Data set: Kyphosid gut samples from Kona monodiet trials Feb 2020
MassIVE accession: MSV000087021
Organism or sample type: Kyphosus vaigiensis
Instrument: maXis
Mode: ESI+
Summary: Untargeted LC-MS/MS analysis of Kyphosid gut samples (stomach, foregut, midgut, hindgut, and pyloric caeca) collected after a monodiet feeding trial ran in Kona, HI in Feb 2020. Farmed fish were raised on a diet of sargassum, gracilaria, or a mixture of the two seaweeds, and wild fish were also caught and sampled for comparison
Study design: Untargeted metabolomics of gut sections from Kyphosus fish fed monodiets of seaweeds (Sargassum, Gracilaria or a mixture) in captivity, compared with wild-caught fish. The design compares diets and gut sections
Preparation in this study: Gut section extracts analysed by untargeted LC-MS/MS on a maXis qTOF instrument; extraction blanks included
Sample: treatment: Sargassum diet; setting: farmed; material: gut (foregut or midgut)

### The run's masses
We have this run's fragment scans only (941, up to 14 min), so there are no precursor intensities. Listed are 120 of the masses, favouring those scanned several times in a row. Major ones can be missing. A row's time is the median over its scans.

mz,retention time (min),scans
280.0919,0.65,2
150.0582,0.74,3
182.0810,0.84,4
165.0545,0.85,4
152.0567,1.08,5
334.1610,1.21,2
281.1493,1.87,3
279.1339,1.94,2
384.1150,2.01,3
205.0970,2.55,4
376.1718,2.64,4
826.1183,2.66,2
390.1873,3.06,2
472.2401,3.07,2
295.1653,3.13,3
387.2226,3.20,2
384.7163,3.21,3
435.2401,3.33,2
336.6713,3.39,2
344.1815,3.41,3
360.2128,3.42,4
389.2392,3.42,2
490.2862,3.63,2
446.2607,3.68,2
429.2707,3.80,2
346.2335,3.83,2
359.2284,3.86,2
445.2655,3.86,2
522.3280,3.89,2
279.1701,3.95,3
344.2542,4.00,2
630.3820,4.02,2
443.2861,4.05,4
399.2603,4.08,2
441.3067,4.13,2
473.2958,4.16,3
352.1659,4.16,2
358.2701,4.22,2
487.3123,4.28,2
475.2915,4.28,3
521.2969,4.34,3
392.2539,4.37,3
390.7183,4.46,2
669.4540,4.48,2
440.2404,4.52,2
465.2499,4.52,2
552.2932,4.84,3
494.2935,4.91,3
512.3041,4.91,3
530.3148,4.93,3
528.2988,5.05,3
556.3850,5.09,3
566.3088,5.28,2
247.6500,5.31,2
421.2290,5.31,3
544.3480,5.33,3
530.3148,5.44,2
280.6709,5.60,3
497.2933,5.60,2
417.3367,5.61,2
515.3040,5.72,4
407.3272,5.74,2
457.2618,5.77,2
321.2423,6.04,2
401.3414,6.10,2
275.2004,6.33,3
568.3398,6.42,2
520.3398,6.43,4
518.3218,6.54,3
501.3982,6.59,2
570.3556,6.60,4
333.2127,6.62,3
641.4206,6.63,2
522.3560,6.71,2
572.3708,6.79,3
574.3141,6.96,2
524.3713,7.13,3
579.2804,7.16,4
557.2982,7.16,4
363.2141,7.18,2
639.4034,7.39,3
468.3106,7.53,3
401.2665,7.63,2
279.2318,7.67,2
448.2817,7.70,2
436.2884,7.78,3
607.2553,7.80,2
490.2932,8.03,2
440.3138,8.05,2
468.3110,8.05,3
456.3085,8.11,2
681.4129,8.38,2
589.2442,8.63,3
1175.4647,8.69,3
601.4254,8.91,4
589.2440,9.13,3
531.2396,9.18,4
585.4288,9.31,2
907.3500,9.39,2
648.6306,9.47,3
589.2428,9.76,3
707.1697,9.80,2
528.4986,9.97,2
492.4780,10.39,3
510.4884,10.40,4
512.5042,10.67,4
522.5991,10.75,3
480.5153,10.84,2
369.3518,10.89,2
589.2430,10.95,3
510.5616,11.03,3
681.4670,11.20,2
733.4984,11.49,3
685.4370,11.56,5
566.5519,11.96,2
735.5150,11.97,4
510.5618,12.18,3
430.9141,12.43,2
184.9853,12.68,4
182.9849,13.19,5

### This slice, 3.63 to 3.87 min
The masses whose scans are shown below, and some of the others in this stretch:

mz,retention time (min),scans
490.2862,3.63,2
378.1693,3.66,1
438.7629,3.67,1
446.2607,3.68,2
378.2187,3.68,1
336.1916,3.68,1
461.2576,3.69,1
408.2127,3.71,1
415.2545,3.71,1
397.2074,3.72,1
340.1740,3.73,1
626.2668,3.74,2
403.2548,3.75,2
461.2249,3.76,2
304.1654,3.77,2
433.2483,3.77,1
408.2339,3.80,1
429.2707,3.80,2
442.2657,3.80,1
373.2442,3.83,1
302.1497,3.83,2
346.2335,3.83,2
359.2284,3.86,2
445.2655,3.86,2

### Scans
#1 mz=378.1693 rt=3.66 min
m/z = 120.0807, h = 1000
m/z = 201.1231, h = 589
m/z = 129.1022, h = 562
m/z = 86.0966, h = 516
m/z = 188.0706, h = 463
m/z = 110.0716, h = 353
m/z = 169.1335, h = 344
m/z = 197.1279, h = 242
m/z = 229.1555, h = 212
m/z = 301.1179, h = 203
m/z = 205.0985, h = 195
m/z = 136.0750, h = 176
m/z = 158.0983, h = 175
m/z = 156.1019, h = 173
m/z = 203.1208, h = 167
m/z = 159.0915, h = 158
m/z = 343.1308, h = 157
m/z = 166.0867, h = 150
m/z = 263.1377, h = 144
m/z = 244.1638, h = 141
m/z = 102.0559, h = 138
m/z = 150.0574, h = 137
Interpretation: By mass alone: 169.1335 C9H17N2O+, 166.0867 C9H12NO2+, 159.0915 C10H11N2+, 156.1019 C8H14NO2+, 129.1022 C6H13N2O+, 120.0807 C8H10N+, 110.0716 C5H8N3+, 86.0966 C5H12N+.

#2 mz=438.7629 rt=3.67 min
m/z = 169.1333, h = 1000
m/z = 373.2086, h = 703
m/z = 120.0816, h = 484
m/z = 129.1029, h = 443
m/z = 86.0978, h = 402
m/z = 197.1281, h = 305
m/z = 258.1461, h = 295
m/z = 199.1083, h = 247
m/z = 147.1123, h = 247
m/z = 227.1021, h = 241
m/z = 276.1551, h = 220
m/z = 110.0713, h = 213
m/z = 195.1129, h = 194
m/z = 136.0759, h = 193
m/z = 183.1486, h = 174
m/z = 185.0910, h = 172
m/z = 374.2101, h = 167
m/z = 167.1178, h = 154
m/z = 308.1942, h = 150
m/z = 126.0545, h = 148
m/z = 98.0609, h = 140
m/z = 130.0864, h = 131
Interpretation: By mass alone: 169.1333 C9H17N2O+, 167.1178 C9H15N2O+, 136.0759 C8H10NO+, 130.0864 C6H12NO2+, 129.1029 C6H13N2O+, 110.0713 C5H8N3+.

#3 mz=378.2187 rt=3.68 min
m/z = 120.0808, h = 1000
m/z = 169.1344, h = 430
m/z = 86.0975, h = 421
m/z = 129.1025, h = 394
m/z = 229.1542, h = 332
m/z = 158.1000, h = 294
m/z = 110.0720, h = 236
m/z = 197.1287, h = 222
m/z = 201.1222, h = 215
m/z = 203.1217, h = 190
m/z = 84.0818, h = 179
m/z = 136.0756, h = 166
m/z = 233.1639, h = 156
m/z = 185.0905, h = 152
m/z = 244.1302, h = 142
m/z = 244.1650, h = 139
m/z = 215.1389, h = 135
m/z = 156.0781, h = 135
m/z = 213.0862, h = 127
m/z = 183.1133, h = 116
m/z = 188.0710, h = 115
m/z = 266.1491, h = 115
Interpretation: By mass alone: 136.0756 C8H10NO+, 129.1025 C6H13N2O+, 120.0808 C8H10N+.

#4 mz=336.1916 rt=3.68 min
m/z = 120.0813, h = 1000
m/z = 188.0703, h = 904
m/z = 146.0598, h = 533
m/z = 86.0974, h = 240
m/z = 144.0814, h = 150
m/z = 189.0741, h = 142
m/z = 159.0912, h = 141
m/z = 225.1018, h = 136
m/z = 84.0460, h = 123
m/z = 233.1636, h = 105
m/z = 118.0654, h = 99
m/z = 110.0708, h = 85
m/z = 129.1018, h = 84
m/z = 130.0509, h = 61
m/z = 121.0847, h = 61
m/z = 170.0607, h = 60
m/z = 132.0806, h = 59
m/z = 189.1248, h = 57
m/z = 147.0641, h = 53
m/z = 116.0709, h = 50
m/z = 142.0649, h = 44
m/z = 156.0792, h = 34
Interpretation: Likely formula C17H25N3O4 ([M+H]+, ion C17H26N3O4+).
Annotated peaks: 225.1018: C14H13N2O+ | 188.0703: C11H10NO2+ (C6H16N2O2 lost) | 170.0607: C11H8NO+ | 159.0912: C10H11N2+ (C7H15NO4 lost) | 146.0598: C9H8NO+ (C8H18N2O3 lost) | 144.0814: C10H10N+ (C7H16N2O4 lost) | 142.0649: C10H8N+ (C7H18N2O4 lost) | 132.0806: C9H10N+ | 130.0509: C5H8NO3+ | 129.1018: C6H13N2O+ | 120.0813: C8H10N+ | 118.0654: C8H8N+ | 116.0709: C5H10NO2+ | 110.0708: C5H8N3+ | 86.0974: C5H12N+

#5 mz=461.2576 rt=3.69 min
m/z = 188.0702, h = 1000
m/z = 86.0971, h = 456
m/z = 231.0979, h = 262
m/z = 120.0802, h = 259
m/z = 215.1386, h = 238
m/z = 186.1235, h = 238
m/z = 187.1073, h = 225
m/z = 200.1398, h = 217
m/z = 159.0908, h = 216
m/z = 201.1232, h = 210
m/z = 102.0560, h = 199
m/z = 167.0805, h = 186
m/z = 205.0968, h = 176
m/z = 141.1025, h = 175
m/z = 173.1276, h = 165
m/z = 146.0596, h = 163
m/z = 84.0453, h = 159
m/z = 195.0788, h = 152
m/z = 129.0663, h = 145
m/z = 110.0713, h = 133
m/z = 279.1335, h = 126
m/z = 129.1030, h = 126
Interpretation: By mass alone: 141.1025 C7H13N2O+, 129.0663 C5H9N2O2+, 110.0713 C5H8N3+, 86.0971 C5H12N+.

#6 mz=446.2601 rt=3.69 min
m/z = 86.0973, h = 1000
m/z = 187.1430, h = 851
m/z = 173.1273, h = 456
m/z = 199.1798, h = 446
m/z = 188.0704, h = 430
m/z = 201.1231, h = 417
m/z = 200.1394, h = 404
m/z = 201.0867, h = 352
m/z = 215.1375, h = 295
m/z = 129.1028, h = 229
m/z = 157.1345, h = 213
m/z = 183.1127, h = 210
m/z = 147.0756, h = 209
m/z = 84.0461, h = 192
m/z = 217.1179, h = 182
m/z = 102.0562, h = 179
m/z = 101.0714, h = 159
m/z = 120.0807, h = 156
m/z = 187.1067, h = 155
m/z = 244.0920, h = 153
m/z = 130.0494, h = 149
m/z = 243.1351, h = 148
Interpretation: Likely formula C19H35N5O7 ([M+H]+, ion C19H36N5O7+). This scan alone may not settle the call.
Annotated peaks: 244.0920: C9H14N3O5+ | 217.1179: C9H17N2O4+ | 201.1231: C9H17N2O3+ | 201.0867: C8H13N2O4+ | 200.1394: C9H18N3O2+ | 199.1798: C11H23N2O+ | 188.0704: C11H10NO2+ | 183.1127: C9H15N2O2+ | 157.1345: C8H17N2O+ | 130.0494: C5H8NO3+ | 129.1028: C6H13N2O+ | 120.0807: C8H10N+ | 101.0714: C4H9N2O+ | 86.0973: C5H12N+
Chance of each structure for C19H35N5O7 [M+H]+: CC(C)CC(NC(=O)C(NC(=O)C(NC(=O)C(N)CC(N)=O)C(C)O)C(C)C)C(=O)O (in silico) 7% | CCC(C)C(NC(=O)C(NC(=O)C(NC(=O)C(N)CC(N)=O)C(C)O)C(C)C)C(=O)O (in silico) 4% | other 89%

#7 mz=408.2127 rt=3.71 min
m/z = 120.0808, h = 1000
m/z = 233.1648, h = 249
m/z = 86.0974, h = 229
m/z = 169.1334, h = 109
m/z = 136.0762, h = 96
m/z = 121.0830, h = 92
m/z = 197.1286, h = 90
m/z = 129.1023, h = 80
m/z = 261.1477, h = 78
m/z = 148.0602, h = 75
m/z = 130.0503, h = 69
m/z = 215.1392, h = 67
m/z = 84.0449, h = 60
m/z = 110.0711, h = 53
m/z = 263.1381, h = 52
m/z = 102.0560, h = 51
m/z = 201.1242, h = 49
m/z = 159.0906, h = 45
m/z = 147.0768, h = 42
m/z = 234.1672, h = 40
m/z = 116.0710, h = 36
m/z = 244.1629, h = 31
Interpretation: Likely formula C20H29N3O6 ([M+H]+, ion C20H30N3O6+).
Annotated peaks: 233.1648: C14H21N2O+ (C6H9NO5 lost) | 215.1392: C10H19N2O3+ (C10H11NO3 lost) | 201.1242: C9H17N2O3+ | 197.1286: C10H17N2O2+ | 169.1334: C9H17N2O+ | 148.0602: C5H10NO4+ | 147.0768: C5H11N2O3+ | 136.0762: C8H10NO+ | 130.0503: C5H8NO3+ | 129.1023: C6H13N2O+ | 120.0808: C8H10N+ | 110.0711: C5H8N3+ | 102.0560: C4H8NO2+ | 86.0974: C5H12N+ | 84.0449: C4H6NO+
Chance of each structure for C20H29N3O6 [M+H]+: Ile-Phe-Glu, CCC(C)C(N)C(=O)NC(Cc1ccccc1)C(=O)NC(CCC(=O)O)C(=O)O 17% | Leu-Phe-Glu, CC(C)CC(N)C(=O)NC(Cc1ccccc1)C(=O)NC(CCC(=O)O)C(=O)O 12% | other 71%

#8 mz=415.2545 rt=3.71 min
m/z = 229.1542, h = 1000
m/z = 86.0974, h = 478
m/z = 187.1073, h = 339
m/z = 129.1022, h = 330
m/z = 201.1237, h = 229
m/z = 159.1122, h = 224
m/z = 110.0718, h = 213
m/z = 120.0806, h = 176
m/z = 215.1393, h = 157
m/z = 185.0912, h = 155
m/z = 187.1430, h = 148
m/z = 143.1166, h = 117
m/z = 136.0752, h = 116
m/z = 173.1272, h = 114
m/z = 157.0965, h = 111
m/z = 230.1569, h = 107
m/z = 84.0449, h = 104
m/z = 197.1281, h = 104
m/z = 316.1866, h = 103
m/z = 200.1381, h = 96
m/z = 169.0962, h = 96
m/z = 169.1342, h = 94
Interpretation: [M+H]+ of C19H34N4O6; a weak lead is CCC(C)C(NC(=O)C1CCCN1C(=O)C(NC(=O)C(N)CO)C(C)C)C(=O)O or something close to it.
Annotated peaks: 316.1866: C14H26N3O5+ (C5H9NO lost) | 229.1542: C11H21N2O3+ (C8H14N2O3 lost) | 215.1393: C10H19N2O3+ | 201.1237: C9H17N2O3+ | 197.1281: C10H17N2O2+ | 187.1073: C8H15N2O3+ | 185.0912: C8H13N2O3+ | 169.1342: C9H17N2O+ | 159.1122: C7H15N2O2+ | 157.0965: C7H13N2O2+ | 136.0752: C8H10NO+ | 129.1022: C6H13N2O+ | 120.0806: C8H10N+ | 110.0718: C5H8N3+ | 86.0974: C5H12N+ | 84.0449: C4H6NO+
Chance of each structure for C19H34N4O6 [M+H]+: CCC(C)C(NC(=O)C1CCCN1C(=O)C(NC(=O)C(N)CO)C(C)C)C(=O)O 26% | CC(C)CC(NC(=O)C1CCCN1C(=O)C(NC(=O)C(N)CO)C(C)C)C(=O)O (in silico) 6% | other 68%

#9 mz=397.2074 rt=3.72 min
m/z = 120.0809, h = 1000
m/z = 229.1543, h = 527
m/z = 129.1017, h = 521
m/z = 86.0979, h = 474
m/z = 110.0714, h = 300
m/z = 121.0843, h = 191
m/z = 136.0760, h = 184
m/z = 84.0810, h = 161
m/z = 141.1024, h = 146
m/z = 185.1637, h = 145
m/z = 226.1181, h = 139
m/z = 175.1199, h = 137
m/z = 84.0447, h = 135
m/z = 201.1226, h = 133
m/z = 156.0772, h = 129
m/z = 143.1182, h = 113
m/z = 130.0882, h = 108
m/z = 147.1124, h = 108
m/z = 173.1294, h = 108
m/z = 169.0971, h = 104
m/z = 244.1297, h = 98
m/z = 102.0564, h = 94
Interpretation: Ion formula probably C18H29N4O6+.
Annotated peaks: 244.1297: C10H18N3O4+ (C8H11NO2 lost) | 229.1543: C11H21N2O3+ (C7H8N2O3 lost) | 226.1181: C10H16N3O3+ (C8H13NO3 lost) | 201.1226: C9H17N2O3+ (C9H12N2O3 lost) | 175.1199: C6H15N4O2+ | 173.1294: C8H17N2O2+ | 169.0971: C8H13N2O2+ | 156.0772: C6H10N3O2+ | 147.1124: C6H15N2O2+ | 143.1182: C7H15N2O+ | 141.1024: C7H13N2O+ | 136.0760: C8H10NO+ | 129.1017: C6H13N2O+ | 120.0809: C8H10N+ | 110.0714: C5H8N3+ | 84.0810: C5H10N+ | 84.0447: C4H6NO+

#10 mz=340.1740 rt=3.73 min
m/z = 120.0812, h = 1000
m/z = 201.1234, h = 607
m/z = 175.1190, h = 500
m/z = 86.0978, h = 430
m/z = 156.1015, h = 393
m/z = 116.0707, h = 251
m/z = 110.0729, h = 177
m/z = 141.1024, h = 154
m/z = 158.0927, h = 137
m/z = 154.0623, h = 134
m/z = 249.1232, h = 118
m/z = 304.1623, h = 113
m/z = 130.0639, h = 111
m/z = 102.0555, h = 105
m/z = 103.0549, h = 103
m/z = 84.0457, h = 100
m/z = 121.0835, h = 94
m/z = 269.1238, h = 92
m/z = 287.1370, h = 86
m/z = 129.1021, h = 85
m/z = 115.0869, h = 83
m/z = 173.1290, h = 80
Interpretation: By mass alone: 173.1290 C8H17N2O2+, 158.0927 C6H12N3O2+, 141.1024 C7H13N2O+, 129.1021 C6H13N2O+, 120.0812 C8H10N+, 116.0707 C5H10NO2+, 115.0869 C5H11N2O+, 102.0555 C4H8NO2+.

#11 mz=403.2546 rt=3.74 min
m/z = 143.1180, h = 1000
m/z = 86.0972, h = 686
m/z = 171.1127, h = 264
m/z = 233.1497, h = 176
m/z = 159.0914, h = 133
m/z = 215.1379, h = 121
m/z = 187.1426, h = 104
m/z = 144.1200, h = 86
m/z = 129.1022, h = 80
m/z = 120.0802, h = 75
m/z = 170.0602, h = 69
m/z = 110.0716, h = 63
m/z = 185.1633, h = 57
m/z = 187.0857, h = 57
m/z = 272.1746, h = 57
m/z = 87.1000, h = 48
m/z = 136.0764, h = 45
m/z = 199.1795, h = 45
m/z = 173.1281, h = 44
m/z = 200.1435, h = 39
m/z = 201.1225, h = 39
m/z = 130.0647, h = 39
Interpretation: Likely formula C18H34N4O6 ([M+H]+, ion C18H35N4O6+).
Annotated peaks: 233.1497: C10H21N2O4+ (C8H14N2O2 lost) | 173.1281: C8H17N2O2+ | 171.1127: C8H15N2O2+ | 170.0602: C11H8NO+ | 159.0914: C10H11N2+ | 143.1180: C7H15N2O+ | 136.0764: C8H10NO+ | 129.1022: C6H13N2O+ | 120.0802: C8H10N+ | 110.0716: C5H8N3+ | 86.0972: C5H12N+

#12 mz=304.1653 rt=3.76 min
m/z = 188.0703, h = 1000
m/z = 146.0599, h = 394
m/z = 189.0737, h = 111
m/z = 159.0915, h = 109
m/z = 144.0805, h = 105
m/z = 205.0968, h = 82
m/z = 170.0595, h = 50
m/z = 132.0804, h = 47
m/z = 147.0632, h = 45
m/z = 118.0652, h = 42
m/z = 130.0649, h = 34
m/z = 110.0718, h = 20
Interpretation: [M+H]+ of C16H21N3O3; a weak lead is Val-trp, CC(C)C(N)C(=O)NC(Cc1c[nH]c2ccccc12)C(=O)O or something close to it.
Annotated peaks: 205.0968: C11H13N2O2+ (C5H9NO lost) | 188.0703: C11H10NO2+ (C5H12N2O lost) | 170.0595: C11H8NO+ (C5H14N2O2 lost) | 159.0915: C10H11N2+ (C6H11NO3 lost) | 146.0599: C9H8NO+ (C7H14N2O2 lost) | 144.0805: C10H10N+ (C6H12N2O3 lost) | 132.0804: C9H10N+ (C7H12N2O3 lost) | 118.0652: C8H8N+ (C8H14N2O3 lost)

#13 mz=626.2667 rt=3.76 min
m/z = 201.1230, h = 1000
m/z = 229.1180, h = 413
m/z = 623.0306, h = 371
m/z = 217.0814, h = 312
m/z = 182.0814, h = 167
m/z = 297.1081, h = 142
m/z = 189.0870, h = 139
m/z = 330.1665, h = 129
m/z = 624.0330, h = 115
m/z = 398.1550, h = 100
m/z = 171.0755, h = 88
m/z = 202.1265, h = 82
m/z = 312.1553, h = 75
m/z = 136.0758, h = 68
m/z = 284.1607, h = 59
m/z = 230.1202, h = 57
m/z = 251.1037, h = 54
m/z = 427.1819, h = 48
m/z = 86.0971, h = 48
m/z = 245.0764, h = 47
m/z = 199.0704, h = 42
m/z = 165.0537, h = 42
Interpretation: [M+H]+ of C27H39N5O12; a weak lead is CC(C)CC(NC(=O)C(N)CC(=O)O)C(=O)NC(C(=O)NC(CC(=O)O)C(=O)NC(Cc1ccc(O)cc1)C(=O)O)C(C)O or something close to it.
Annotated peaks: 398.1550: C17H24N3O8+ | 330.1665: C14H24N3O6+ | 312.1553: C14H22N3O5+ | 297.1081: C13H17N2O6+ | 284.1607: C13H22N3O4+ | 251.1037: C12H15N2O4+ | 245.0764: C9H13N2O6+ | 229.1180: C10H17N2O4+ | 217.0814: C8H13N2O5+ | 201.1230: C9H17N2O3+ | 189.0870: C7H13N2O4+ | 182.0814: C9H12NO3+ | 136.0758: C8H10NO+ | 86.0971: C5H12N+

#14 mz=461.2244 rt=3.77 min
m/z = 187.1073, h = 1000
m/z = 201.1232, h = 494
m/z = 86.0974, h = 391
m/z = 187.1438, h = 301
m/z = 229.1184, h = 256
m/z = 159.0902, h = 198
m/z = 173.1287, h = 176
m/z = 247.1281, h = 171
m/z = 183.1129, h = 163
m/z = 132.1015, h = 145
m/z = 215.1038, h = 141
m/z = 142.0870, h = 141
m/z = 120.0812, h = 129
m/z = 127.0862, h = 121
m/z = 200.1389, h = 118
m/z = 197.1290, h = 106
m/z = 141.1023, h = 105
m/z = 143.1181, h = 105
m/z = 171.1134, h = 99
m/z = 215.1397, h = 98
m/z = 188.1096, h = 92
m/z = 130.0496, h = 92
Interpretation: Likely formula C19H32N4O9 ([M+H]+, ion C19H33N4O9+).
Annotated peaks: 247.1281: C10H19N2O5+ | 229.1184: C10H17N2O4+ | 215.1397: C10H19N2O3+ | 215.1038: C9H15N2O4+ | 201.1232: C9H17N2O3+ | 200.1389: C9H18N3O2+ | 197.1290: C10H17N2O2+ | 187.1438: C9H19N2O2+ | 187.1073: C8H15N2O3+ | 183.1129: C9H15N2O2+ | 173.1287: C8H17N2O2+ | 171.1134: C8H15N2O2+ | 143.1181: C7H15N2O+ | 142.0870: C7H12NO2+ | 141.1023: C7H13N2O+ | 132.1015: C6H14NO2+ | 130.0496: C5H8NO3+ | 127.0862: C6H11N2O+ | 120.0812: C8H10N+ | 86.0974: C5H12N+

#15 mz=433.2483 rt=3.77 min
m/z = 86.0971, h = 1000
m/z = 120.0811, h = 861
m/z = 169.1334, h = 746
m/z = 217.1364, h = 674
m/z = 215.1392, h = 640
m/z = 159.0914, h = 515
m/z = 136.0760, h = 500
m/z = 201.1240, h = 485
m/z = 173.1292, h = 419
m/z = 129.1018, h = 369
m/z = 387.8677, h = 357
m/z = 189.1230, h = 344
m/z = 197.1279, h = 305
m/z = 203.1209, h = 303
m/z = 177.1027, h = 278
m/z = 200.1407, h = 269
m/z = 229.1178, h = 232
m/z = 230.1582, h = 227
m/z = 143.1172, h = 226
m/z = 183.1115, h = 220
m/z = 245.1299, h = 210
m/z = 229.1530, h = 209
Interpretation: By mass alone: 169.1334 C9H17N2O+, 159.0914 C10H11N2+, 136.0760 C8H10NO+, 120.0811 C8H10N+, 86.0971 C5H12N+. Ranked ion formulas (unconfirmed): C19H37N4O5S+ 0.10.

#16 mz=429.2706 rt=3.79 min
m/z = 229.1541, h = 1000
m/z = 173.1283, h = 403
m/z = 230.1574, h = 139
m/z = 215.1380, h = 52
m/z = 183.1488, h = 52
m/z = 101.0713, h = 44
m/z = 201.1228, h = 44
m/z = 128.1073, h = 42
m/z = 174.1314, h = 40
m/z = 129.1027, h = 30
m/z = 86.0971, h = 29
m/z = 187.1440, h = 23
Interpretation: Likely formula C20H36N4O6 ([M+H]+, ion C20H37N4O6+).
Annotated peaks: 229.1541: C11H21N2O3+ | 201.1228: C9H17N2O3+ | 183.1488: C10H19N2O+ | 173.1283: C8H17N2O2+ | 128.1073: C7H14NO+ | 101.0713: C4H9N2O+
Chance of each structure for C20H36N4O6 [M+H]+: CCC(C)C(NC(=O)C1CCCN1C(=O)C(NC(=O)C(N)C(C)O)C(C)C)C(=O)O (in silico) 7% | CC(C)CC(NC(=O)C1CCCN1C(=O)C(NC(=O)C(N)C(C)O)C(C)C)C(=O)O (in silico) 6% | other 87%

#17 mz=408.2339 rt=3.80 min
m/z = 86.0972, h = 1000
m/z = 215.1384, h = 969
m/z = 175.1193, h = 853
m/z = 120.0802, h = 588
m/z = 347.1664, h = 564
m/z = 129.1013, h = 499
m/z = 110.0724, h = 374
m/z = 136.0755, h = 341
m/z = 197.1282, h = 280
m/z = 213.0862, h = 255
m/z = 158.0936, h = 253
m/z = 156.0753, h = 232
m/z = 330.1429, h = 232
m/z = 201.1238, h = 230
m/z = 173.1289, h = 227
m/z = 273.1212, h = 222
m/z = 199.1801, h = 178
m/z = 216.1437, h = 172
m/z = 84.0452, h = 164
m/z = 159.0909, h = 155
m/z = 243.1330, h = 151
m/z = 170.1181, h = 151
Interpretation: By mass alone: 173.1289 C8H17N2O2+, 170.1181 C9H16NO2+, 136.0755 C8H10NO+.

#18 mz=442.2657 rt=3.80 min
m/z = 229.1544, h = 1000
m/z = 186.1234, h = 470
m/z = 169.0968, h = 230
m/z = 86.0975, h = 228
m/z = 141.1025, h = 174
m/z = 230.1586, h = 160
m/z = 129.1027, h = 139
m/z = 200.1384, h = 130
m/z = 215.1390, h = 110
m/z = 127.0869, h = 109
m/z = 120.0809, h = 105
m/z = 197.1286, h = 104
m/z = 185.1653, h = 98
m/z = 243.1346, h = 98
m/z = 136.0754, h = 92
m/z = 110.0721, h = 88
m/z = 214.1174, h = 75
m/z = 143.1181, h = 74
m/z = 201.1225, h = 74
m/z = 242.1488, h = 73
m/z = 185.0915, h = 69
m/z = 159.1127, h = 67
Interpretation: Likely formula C20H35N5O6 ([M+H]+, ion C20H36N5O6+).
Annotated peaks: 243.1346: C11H19N2O4+ (C9H17N3O2 lost) | 229.1544: C11H21N2O3+ | 215.1390: C10H19N2O3+ | 197.1286: C10H17N2O2+ | 186.1234: C8H16N3O2+ | 185.1653: C10H21N2O+ | 185.0915: C8H13N2O3+ | 169.0968: C8H13N2O2+ | 159.1127: C7H15N2O2+ | 143.1181: C7H15N2O+ | 141.1025: C7H13N2O+ | 136.0754: C8H10NO+ | 129.1027: C6H13N2O+ | 127.0869: C6H11N2O+ | 120.0809: C8H10N+ | 110.0721: C5H8N3+
Chance of each structure for C20H35N5O6 [M+H]+: CCC(C)C(NC(=O)C1CCCN1C(=O)C(NC(=O)C(N)CC(N)=O)C(C)C)C(=O)O (in silico) 11% | CC(C)CC(NC(=O)C1CCCN1C(=O)C(NC(=O)C(N)CC(N)=O)C(C)C)C(=O)O (in silico) 7% | other 82%

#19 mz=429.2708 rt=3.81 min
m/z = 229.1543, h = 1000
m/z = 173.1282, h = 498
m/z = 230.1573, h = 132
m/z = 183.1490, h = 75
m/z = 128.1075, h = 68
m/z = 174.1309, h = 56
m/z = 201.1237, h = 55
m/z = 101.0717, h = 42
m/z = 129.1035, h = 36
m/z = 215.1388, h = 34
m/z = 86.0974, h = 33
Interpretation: Likely formula C20H36N4O6 ([M+H]+, ion C20H37N4O6+).
Annotated peaks: 229.1543: C11H21N2O3+ | 201.1237: C9H17N2O3+ | 183.1490: C10H19N2O+ | 173.1282: C8H17N2O2+ | 128.1075: C7H14NO+ | 101.0717: C4H9N2O+
Chance of each structure for C20H36N4O6 [M+H]+: CCC(C)C(NC(=O)C1CCCN1C(=O)C(NC(=O)C(N)C(C)O)C(C)C)C(=O)O (in silico) 7% | CC(C)CC(NC(=O)C1CCCN1C(=O)C(NC(=O)C(N)C(C)O)C(C)C)C(=O)O (in silico) 6% | other 87%

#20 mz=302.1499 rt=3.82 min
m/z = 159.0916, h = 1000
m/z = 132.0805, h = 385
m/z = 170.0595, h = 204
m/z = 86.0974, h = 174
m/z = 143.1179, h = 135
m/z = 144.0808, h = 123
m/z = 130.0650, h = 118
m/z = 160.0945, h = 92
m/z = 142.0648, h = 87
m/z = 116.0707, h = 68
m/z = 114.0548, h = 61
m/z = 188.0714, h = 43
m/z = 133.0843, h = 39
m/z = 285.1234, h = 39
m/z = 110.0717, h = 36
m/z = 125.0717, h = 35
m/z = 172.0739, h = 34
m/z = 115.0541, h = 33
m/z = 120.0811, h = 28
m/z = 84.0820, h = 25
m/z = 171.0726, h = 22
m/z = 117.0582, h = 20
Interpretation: [M+H]+ of C16H19N3O3; probably trp-pro, NC(Cc1c[nH]c2ccccc12)C(=O)N1CCCC1C(=O)O or a near isomer.
Annotated peaks: 188.0714: C11H10NO2+ (C5H10N2O lost) | 170.0595: C11H8NO+ (C5H12N2O2 lost) | 159.0916: C10H11N2+ (C6H9NO3 lost) | 144.0808: C10H10N+ (C6H10N2O3 lost) | 143.1179: C7H15N2O+ (C9H5NO2 lost) | 142.0648: C10H8N+ (C6H12N2O3 lost) | 132.0805: C9H10N+ (C7H10N2O3 lost) | 130.0650: C9H8N+ (C7H12N2O3 lost) | 116.0707: C5H10NO2+ (C11H10N2O lost) | 114.0548: C5H8NO2+ (C11H12N2O lost) | 86.0974: C5H12N+

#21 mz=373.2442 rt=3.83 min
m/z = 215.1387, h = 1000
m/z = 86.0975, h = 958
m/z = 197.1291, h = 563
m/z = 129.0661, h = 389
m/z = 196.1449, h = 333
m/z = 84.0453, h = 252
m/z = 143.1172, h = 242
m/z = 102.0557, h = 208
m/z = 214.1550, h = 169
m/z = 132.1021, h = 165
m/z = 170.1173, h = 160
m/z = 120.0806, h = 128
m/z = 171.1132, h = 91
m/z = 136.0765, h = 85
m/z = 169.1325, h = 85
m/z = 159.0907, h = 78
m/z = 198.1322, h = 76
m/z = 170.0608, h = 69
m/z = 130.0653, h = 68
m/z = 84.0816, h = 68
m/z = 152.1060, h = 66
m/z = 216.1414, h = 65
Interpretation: Likely formula C17H32N4O5 ([M+H]+, ion C17H33N4O5+).
Annotated peaks: 215.1387: C10H19N2O3+ (C7H14N2O2 lost) | 214.1550: C10H20N3O2+ (C7H13NO3 lost) | 197.1291: C10H17N2O2+ (C7H16N2O3 lost) | 196.1449: C10H18N3O+ (C7H15NO4 lost) | 171.1132: C8H15N2O2+ | 170.1173: C9H16NO2+ | 170.0608: C11H8NO+ | 143.1172: C7H15N2O+ | 136.0765: C8H10NO+ | 132.1021: C6H14NO2+ | 130.0653: C9H8N+ | 129.0661: C5H9N2O2+ | 120.0806: C8H10N+ | 102.0557: C4H8NO2+ | 84.0816: C5H10N+ | 84.0453: C4H6NO+

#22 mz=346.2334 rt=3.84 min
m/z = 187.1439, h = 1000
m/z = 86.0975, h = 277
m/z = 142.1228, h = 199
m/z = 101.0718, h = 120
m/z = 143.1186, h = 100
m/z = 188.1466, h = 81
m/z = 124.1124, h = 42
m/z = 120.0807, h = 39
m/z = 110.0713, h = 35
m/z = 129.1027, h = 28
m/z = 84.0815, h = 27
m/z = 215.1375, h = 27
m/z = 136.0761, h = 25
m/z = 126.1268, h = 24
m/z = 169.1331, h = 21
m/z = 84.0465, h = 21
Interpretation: Likely formula C16H31N3O5 ([M+H]+, ion C16H32N3O5+).
Annotated peaks: 187.1439: C9H19N2O2+ (C7H13NO3 lost) | 143.1186: C7H15N2O+ | 142.1228: C8H16NO+ | 124.1124: C8H14N+ | 101.0718: C4H9N2O+ | 86.0975: C5H12N+
Chance of each structure for C16H31N3O5 [M+H]+: Thr-Ile-Leu, CCC(C)C(NC(=O)C(N)C(C)O)C(=O)NC(CC(C)C)C(=O)O 10% | Thr-Ile-Ile, CCC(C)C(NC(=O)C(NC(=O)C(N)C(C)O)C(C)CC)C(=O)O 8% | Thr-Leu-Ile, CCC(C)C(NC(=O)C(CC(C)C)NC(=O)C(N)C(C)O)C(=O)O 5% | Thr-Leu-Leu, CC(C)CC(NC(=O)C(CC(C)C)NC(=O)C(N)C(C)O)C(=O)O 4% | other 73%

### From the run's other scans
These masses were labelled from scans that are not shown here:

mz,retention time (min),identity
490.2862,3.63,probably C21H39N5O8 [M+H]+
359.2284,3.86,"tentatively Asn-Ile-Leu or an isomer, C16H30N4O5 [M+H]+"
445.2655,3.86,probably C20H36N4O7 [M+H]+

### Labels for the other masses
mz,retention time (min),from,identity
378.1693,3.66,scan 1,unknown
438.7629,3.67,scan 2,unknown
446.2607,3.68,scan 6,probably C19H35N5O7 [M+H]+
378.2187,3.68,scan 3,unknown
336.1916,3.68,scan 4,probably C17H25N3O4 [M+H]+
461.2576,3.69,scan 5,unknown
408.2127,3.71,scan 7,probably C20H29N3O6 [M+H]+
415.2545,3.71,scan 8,"tentatively CCC(C)C(NC(=O)C1CCCN1C(=O)C(NC(=O)C(N)CO)C(C)C)C(=O)O or an isomer, C19H34N4O6 [M+H]+"
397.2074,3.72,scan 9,tentatively C18H29N4O6+
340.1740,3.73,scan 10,unknown
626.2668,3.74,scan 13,"tentatively CC(C)CC(NC(=O)C(N)CC(=O)O)C(=O)NC(C(=O)NC(CC(=O)O)C(=O)NC(Cc1ccc(O)cc1)C(=O)O)C(C)O or an isomer, C27H39N5O12 [M+H]+"
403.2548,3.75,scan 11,probably C18H34N4O6 [M+H]+
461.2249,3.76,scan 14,probably C19H32N4O9 [M+H]+
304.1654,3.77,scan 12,"tentatively Val-trp or an isomer, C16H21N3O3 [M+H]+"
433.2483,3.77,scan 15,unknown
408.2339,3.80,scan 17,unknown
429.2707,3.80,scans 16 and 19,probably C20H36N4O6 [M+H]+
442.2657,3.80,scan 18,probably C20H35N5O6 [M+H]+
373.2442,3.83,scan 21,probably C17H32N4O5 [M+H]+
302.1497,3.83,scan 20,"likely trp-pro or an isomer, C16H19N3O3 [M+H]+"
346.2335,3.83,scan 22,probably C16H31N3O5 [M+H]+